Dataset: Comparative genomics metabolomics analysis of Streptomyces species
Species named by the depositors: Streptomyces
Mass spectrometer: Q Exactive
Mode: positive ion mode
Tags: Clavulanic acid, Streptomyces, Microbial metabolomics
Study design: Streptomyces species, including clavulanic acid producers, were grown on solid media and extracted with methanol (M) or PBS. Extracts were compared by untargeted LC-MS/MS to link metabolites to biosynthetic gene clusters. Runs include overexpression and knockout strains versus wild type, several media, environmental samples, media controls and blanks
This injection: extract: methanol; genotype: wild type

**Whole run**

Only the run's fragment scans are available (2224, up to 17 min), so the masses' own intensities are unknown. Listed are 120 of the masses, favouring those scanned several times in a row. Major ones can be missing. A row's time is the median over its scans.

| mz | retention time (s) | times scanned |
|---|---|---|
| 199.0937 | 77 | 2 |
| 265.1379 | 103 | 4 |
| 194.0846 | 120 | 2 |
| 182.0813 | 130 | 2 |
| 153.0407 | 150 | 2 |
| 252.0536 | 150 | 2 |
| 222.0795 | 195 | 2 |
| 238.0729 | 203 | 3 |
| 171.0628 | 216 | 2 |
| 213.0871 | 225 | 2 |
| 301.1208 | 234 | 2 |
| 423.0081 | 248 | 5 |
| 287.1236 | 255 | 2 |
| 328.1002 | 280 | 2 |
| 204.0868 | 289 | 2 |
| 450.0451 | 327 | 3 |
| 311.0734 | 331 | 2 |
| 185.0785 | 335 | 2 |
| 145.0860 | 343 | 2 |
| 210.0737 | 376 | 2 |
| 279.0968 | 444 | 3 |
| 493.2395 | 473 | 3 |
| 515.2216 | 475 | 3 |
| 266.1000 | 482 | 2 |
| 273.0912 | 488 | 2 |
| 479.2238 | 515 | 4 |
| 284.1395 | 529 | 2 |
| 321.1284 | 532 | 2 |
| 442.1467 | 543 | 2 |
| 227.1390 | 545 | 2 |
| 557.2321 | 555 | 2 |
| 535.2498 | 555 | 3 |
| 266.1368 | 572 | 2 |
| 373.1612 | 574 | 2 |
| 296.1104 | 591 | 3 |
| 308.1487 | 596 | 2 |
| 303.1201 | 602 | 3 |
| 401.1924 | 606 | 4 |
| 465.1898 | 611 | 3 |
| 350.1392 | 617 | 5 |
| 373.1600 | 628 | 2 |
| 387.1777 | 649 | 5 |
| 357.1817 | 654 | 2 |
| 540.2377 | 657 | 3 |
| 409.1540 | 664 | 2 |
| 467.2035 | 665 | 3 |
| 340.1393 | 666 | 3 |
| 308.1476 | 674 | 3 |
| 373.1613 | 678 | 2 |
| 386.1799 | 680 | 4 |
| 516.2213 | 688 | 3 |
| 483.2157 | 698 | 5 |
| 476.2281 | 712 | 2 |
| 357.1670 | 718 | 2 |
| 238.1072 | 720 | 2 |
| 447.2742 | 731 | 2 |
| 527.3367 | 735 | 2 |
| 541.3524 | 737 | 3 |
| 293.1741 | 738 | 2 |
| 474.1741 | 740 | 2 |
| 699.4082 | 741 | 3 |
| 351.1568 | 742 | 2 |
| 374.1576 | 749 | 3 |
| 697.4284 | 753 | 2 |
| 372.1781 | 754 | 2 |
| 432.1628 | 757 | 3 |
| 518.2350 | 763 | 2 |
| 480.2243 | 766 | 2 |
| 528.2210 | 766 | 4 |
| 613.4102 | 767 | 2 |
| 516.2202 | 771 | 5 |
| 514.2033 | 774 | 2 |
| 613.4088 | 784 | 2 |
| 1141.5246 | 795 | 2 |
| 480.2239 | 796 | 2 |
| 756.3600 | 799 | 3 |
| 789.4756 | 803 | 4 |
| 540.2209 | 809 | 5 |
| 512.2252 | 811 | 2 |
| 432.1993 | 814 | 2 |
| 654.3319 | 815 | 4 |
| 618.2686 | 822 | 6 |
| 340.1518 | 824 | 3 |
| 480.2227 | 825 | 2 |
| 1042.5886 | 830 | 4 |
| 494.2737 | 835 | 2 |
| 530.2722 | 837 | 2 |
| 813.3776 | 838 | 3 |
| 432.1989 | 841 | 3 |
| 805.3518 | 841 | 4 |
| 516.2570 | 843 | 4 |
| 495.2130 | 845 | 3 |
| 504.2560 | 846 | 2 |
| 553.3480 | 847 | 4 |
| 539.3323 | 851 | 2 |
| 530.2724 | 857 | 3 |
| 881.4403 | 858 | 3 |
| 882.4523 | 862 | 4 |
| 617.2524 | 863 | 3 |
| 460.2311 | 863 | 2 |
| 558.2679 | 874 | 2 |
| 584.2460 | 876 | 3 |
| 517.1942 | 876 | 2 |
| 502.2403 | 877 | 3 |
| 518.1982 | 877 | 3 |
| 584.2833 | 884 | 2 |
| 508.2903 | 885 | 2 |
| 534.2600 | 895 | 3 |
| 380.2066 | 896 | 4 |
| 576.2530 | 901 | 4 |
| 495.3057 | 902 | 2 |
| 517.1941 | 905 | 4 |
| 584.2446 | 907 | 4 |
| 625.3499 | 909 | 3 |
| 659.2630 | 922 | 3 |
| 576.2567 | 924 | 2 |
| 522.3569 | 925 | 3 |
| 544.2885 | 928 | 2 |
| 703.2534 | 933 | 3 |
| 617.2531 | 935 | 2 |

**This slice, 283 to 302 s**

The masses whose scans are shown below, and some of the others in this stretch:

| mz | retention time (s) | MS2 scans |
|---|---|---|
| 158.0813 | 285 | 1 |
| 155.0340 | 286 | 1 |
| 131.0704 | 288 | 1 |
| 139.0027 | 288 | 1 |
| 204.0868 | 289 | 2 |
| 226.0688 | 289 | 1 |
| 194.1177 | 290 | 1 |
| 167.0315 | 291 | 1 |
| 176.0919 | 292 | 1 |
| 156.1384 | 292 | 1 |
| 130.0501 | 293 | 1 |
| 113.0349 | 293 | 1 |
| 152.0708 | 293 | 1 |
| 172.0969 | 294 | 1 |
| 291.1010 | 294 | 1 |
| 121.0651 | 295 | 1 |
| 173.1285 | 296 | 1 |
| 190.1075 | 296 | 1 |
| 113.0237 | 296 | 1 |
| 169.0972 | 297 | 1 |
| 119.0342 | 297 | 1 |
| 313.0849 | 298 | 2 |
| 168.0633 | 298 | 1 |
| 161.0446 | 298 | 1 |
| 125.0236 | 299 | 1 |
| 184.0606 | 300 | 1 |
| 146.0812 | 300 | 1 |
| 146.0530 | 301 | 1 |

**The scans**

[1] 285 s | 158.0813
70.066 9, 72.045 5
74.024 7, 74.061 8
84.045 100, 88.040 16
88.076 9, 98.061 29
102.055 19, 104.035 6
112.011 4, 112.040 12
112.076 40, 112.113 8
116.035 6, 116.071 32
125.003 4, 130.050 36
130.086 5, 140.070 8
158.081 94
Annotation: C7H12NO3+; most likely C7H11NO3 as [M+H]+. No structure assigned. Confidence 0.84.
Assigned peaks:
- 70.066 = C4H8N+
- 72.045 = C3H6NO+
- 74.024 = C2H4NO2+
- 74.061 = C3H8NO+
- 84.045 = C4H6NO+
- 88.040 = C3H6NO2+
- 88.076 = C4H10NO+
- 98.061 = C5H8NO+
- 102.055 = C4H8NO2+
- 104.035 = C3H6NO3+
- 112.040 = C5H6NO2+
- 112.076 = C6H10NO+
- 116.035 = C4H6NO3+
- 116.071 = C5H10NO2+
- 130.050 = C5H8NO3+
- 130.086 = C6H12NO2+
- 140.070 = C7H10NO2+
- 158.081 = precursor

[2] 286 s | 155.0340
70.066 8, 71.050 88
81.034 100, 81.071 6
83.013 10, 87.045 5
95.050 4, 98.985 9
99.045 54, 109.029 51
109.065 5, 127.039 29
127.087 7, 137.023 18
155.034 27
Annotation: Tentative: patulin (C7H6O4, [M+H]+), O=C1C=C2C(=CCOC2O)O1, or a close isomer.
Assigned peaks:
- 71.050 = C4H7O+
- 81.034 = C5H5O+
- 83.013 = C4H3O2+
- 99.045 = C5H7O2+
- 109.029 = C6H5O2+
- 127.039 = C6H7O3+
- 137.023 = C7H5O3+
- 155.034 = precursor

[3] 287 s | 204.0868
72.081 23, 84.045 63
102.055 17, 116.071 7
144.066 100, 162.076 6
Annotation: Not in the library, but it fragments like N-acetyl-dl-glutamic acid (CC(=O)NC(CCC(=O)O)C(=O)O) offset by +14.0157 = +CH2. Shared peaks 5, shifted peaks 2. Ion C8H14NO5+, neutral C8H13NO5. Probably one more CH2 (methylated form or homolog); the site is not known. The formula is firmer than the structure.
Assigned peaks:
- 72.081 = C4H10N+
- 84.045 = C4H6NO+
- 102.055 = C4H8NO2+
- 116.071 = C5H10NO2+
- 144.066 = C6H10NO3+
- 162.076 = C6H12NO4+

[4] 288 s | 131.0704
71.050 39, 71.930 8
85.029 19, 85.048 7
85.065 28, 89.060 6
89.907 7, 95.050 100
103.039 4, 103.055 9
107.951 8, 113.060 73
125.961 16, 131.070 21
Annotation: C6H11O3+; most likely C6H10O3 as [M+H]+. No structure assigned. Confidence 0.92.
Assigned peaks:
- 71.050 = C4H7O+
- 85.029 = C4H5O2+
- 85.065 = C5H9O+
- 89.060 = C4H9O2+
- 95.050 = C6H7O+
- 103.039 = C4H7O3+
- 113.060 = C6H9O2+
- 131.070 = precursor

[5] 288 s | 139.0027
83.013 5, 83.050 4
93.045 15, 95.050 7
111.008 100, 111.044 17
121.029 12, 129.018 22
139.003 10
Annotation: The ion is C6H3O4+. Confidence 0.98.
Assigned peaks:
- 83.013 = C4H3O2+
- 111.008 = C5H3O3+
- 139.003 = precursor

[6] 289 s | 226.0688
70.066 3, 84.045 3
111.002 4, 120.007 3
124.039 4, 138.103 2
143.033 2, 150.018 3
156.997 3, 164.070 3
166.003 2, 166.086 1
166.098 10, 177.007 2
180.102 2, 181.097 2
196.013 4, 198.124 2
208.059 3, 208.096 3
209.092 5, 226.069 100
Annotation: The ion is C8H13NNaO5+. This ion alone may not settle the call.

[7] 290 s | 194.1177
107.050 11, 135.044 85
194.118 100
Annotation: The ion is C11H16NO2+. Confidence 1.00.
Assigned peaks:
- 107.050 = C7H7O+
- 135.044 = C8H7O2+
- 194.118 = precursor

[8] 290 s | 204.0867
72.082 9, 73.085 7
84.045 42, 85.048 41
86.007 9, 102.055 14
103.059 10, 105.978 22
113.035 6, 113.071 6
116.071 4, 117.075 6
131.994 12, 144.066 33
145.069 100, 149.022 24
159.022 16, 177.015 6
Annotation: The ion is C8H14NO5+. This scan alone may not settle the call.

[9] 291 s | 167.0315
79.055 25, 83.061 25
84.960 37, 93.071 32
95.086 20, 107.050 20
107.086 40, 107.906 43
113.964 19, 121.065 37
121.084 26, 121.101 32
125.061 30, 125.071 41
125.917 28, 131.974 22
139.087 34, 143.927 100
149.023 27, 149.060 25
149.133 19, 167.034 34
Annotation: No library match. No confident formula.

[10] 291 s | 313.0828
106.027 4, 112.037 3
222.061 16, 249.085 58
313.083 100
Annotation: Ion formula probably C11H18N2NaO5S+. This ion alone may not settle the call. Confidence 0.68.
Assigned peaks:
- 106.027 = C4H5NNaO+
- 112.037 = C3H7NNaO2+
- 222.061 = C8H11N2NaO4+•
- 249.085 = C10H14N2NaO4+
- 313.083 = precursor

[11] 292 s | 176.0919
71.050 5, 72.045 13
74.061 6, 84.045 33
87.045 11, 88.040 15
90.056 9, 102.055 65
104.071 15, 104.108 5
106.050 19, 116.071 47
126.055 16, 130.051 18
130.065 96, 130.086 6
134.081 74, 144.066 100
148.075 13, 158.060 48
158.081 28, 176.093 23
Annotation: C7H14NO4+; most likely C7H13NO4 as [M+H]+. No structure assigned. Confidence 0.96.
Assigned peaks:
- 71.050 = C4H7O+
- 72.045 = C3H6NO+
- 74.061 = C3H8NO+
- 84.045 = C4H6NO+
- 87.045 = C4H7O2+
- 88.040 = C3H6NO2+
- 90.056 = C3H8NO2+
- 102.055 = C4H8NO2+
- 104.071 = C4H10NO2+
- 104.108 = C5H14NO+
- 106.050 = C3H8NO3+
- 116.071 = C5H10NO2+
- 126.055 = C6H8NO2+
- 130.051 = C5H8NO3+
- 130.086 = C6H12NO2+
- 134.081 = C5H12NO3+
- 144.066 = C6H10NO3+
- 158.081 = C7H12NO3+
- 176.093 = precursor

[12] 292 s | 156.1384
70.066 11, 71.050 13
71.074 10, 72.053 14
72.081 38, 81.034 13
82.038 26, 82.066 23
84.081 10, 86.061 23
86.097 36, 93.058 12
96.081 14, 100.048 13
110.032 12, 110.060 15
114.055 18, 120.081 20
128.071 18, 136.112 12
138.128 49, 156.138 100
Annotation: The ion is C9H18NO+. Confidence 0.97.
Assigned peaks:
- 70.066 = C4H8N+
- 71.050 = C4H7O+
- 72.081 = C4H10N+
- 81.034 = C5H5O+
- 82.066 = C5H8N+
- 84.081 = C5H10N+
- 86.061 = C4H8NO+
- 86.097 = C5H12N+
- 96.081 = C6H10N+
- 138.128 = C9H16N+
- 156.138 = precursor

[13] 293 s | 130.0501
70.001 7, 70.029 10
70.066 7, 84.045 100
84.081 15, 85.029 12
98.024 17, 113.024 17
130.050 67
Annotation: The ion is C5H8NO3+. Confidence 0.99.
Assigned peaks:
- 70.029 = C3H4NO+
- 84.045 = C4H6NO+
- 85.029 = C4H5O2+
- 98.024 = C4H4NO2+
- 113.024 = C5H5O3+
- 130.050 = precursor

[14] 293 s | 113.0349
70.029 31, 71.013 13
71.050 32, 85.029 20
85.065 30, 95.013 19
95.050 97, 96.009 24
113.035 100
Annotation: C4H5N2O2+; most likely C4H4N2O2 as [M+H]+. No structure assigned.

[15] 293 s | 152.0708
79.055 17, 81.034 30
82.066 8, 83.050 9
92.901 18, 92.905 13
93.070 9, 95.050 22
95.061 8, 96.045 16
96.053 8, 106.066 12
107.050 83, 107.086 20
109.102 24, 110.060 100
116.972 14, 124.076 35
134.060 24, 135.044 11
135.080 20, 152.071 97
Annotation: The ion is C8H10NO2+. Confidence 1.00.
Assigned peaks:
- 79.055 = C6H7+
- 81.034 = C5H5O+
- 82.066 = C5H8N+
- 83.050 = C5H7O+
- 93.070 = C7H9+
- 95.050 = C6H7O+
- 96.045 = C5H6NO+
- 106.066 = C7H8N+
- 107.050 = C7H7O+
- 110.060 = C6H8NO+
- 124.076 = C7H10NO+
- 134.060 = C8H8NO+
- 135.044 = C8H7O2+
- 152.071 = precursor

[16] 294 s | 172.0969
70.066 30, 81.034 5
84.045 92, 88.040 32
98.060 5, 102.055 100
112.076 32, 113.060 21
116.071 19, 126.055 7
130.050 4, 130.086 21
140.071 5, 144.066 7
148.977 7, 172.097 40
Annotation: The ion is C8H14NO3+. Confidence 1.00.
Assigned peaks:
- 70.066 = C4H8N+
- 81.034 = C5H5O+
- 84.045 = C4H6NO+
- 88.040 = C3H6NO2+
- 98.060 = C5H8NO+
- 102.055 = C4H8NO2+
- 112.076 = C6H10NO+
- 113.060 = C6H9O2+
- 116.071 = C5H10NO2+
- 126.055 = C6H8NO2+
- 130.050 = C5H8NO3+
- 130.086 = C6H12NO2+
- 140.071 = C7H10NO2+
- 144.066 = C6H10NO3+
- 172.097 = precursor

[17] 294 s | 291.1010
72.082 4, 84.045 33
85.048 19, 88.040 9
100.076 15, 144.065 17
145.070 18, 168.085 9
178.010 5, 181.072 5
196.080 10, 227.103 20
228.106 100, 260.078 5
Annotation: The ion is C11H19N2O5S+. This scan alone may not settle the call.

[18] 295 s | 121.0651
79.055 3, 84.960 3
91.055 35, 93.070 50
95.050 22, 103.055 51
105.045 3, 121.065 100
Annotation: The ion is C8H9O+. Confidence 1.00.
Assigned peaks:
- 79.055 = C6H7+
- 91.055 = C7H7+
- 93.070 = C7H9+
- 95.050 = C6H7O+
- 103.055 = C8H7+
- 121.065 = precursor

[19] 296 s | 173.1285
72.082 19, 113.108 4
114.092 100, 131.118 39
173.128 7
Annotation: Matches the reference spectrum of N-(4-acetamidobutyl)acetamide. Formula C8H16N2O2, ion [M+H]+, structure N(CCCCNC(C)=O)C(C)=O. Stereochemistry is not determined.
Assigned peaks:
- 72.082 = C4H10N+
- 113.108 = C6H13N2+
- 114.092 = C6H12NO+
- 131.118 = C6H15N2O+
- 173.128 = precursor

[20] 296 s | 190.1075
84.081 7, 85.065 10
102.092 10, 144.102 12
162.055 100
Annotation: The ion is C8H16NO4+. Much of the strong signal is not assigned to this ion.

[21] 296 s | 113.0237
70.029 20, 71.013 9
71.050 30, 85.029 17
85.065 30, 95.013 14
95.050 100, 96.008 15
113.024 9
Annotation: C5H5O3+; most likely C5H4O3 as [M+H]+. No structure assigned.

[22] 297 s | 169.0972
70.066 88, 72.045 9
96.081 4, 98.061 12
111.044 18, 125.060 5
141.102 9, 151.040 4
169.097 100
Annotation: Tentatively Cyclo(-Ala-Pro), CC1N=C(O)C2CCCN2C1=O (C8H12N2O2, [M+H]+). Confidence 0.69. Likely class: Carboxylic acids and derivatives.
Assigned peaks:
- 70.066 = C4H8N+
- 72.045 = C3H6NO+
- 96.081 = C6H10N+
- 98.061 = C5H8NO+
- 111.044 = C6H7O2+
- 125.060 = C7H9O2+
- 141.102 = C7H13N2O+
- 169.097 = precursor
Structure candidates for C8H12N2O2 [M+H]+, most likely first:
- 69% Cyclo(-Ala-Pro), CC1N=C(O)C2CCCN2C1=O
- 31% other

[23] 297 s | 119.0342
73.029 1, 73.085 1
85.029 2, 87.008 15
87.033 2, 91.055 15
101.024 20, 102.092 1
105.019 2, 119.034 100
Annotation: C4H7O4+; most likely C4H6O4 as [M+H]+. No structure assigned. Confidence 0.98. Likely class: Carboxylic acids and derivatives.
Assigned peaks:
- 73.029 = C3H5O2+
- 87.008 = C3H3O3+
- 101.024 = C4H5O3+
- 105.019 = C3H5O4+
- 119.034 = precursor
Structure candidates for C4H6O4 [M+H]+, most likely first:
- 31% 3-Methoxy-3-oxopropanoic acid, COC(=O)CC(=O)O
- 69% other

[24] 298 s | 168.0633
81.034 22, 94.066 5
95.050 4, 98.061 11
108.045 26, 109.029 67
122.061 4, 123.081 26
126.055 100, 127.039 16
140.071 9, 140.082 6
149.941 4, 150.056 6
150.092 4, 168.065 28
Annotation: C6H11NNaO3+; most likely C6H11NO3 as [M+Na]+. No structure assigned. This ion alone may not settle the call. Confidence 0.90.
Assigned peaks:
- 81.034 = C5H5O+
- 94.066 = C6H8N+
- 95.050 = C6H7O+
- 98.061 = C5H8NO+
- 108.045 = C6H6NO+
- 109.029 = C6H5O2+
- 126.055 = C6H8NO2+
- 127.039 = C6H7O3+
- 168.065 = precursor

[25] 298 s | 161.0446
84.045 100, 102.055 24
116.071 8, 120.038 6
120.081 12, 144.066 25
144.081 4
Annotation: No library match. No confident formula. Small ions: 84.045 C4H6NO+.

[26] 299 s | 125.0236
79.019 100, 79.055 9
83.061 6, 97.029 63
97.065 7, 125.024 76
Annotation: Ion formula probably C6H5O3+. Confidence 0.79.
Assigned peaks:
- 79.019 = C5H3O+
- 97.029 = C5H5O2+
- 125.024 = precursor
Structure candidates, most likely first:
- 8% O=C1C=CC(O)=CC1=O as [M+H]+ (in silico)
- 6% 2,5-Furandicarboxaldehyde, O=Cc1ccc(C=O)o1 as [M+H]+
- 5% cis,cis-muconic acid, O=C(O)C=CC=CC(=O)O as [M+H-H2O]+
- 3% 2-(5-oxofuran-2-ylidene)acetaldehyde, O=CC=C1C=CC(=O)O1 as [M+H]+
- 78% other

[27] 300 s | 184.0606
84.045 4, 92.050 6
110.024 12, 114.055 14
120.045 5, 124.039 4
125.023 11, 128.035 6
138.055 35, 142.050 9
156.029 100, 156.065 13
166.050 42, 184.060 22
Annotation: The ion is C8H10NO4+. Confidence 1.00.
Assigned peaks:
- 84.045 = C4H6NO+
- 92.050 = C6H6N+
- 110.024 = C5H4NO2+
- 114.055 = C5H8NO2+
- 120.045 = C7H6NO+
- 124.039 = C6H6NO2+
- 125.023 = C6H5O3+
- 128.035 = C5H6NO3+
- 138.055 = C7H8NO2+
- 142.050 = C6H8NO3+
- 156.029 = C6H6NO4+
- 156.065 = C7H10NO3+
- 166.050 = C8H8NO3+
- 184.060 = precursor

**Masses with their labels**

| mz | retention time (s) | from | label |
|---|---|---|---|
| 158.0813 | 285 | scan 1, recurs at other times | probably C7H11NO3 [M+H]+ (perhaps background, or a peak's tail) |
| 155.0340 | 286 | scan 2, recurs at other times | tentatively patulin or an isomer, C7H6O4 [M+H]+ (perhaps background, or a peak's tail) |
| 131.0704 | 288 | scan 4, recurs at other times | probably C6H10O3 [M+H]+ (perhaps background, or a peak's tail) |
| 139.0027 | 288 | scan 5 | C6H3O4+ |
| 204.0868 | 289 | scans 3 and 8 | C8H14NO5+ |
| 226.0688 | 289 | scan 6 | probably C8H13NNaO5+ |
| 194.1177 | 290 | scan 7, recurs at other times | C11H16NO2+ (perhaps background, or a peak's tail) |
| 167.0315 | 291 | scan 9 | unknown |
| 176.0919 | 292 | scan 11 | probably C7H13NO4 [M+H]+ |
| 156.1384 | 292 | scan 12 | C9H18NO+ |
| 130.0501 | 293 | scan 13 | C5H8NO3+ |
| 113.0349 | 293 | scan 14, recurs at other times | probably C4H4N2O2 [M+H]+ (perhaps background, or a peak's tail) |
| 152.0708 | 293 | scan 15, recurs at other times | C8H10NO2+ (perhaps background, or a peak's tail) |
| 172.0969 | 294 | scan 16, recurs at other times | C8H14NO3+ (perhaps background, or a peak's tail) |
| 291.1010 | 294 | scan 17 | probably C11H19N2O5S+ |
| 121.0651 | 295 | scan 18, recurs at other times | C8H9O+ (perhaps background, or a peak's tail) |
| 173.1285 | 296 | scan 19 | putatively N-(4-acetamidobutyl)acetamide, C8H16N2O2 [M+H]+ |
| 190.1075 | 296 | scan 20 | probably C8H16NO4+ (the spectrum may be mixed) |
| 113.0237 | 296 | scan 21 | probably C5H4O3 [M+H]+ |
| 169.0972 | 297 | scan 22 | tentatively Cyclo(-Ala-Pro), C8H12N2O2 [M+H]+ |
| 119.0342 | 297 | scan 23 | probably C4H6O4 [M+H]+ |
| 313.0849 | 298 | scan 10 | tentatively C11H18N2NaO5S+ |
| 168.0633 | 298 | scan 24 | probably C6H11NO3 [M+Na]+ |
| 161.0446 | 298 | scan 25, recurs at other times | unknown (perhaps background, or a peak's tail) |
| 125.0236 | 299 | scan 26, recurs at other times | tentatively C6H5O3+ (perhaps background, or a peak's tail) |
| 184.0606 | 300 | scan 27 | C8H10NO4+ |
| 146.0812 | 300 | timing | probably [M+H]+ of the molecule that gives 168.0633 (C6H11NO3) |
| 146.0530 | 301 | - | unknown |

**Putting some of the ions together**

- At 298 s, 2 masses probably come from one molecule, C6H11NO3: 168.0633 [M+Na]+ and 146.0812 [M+H]+.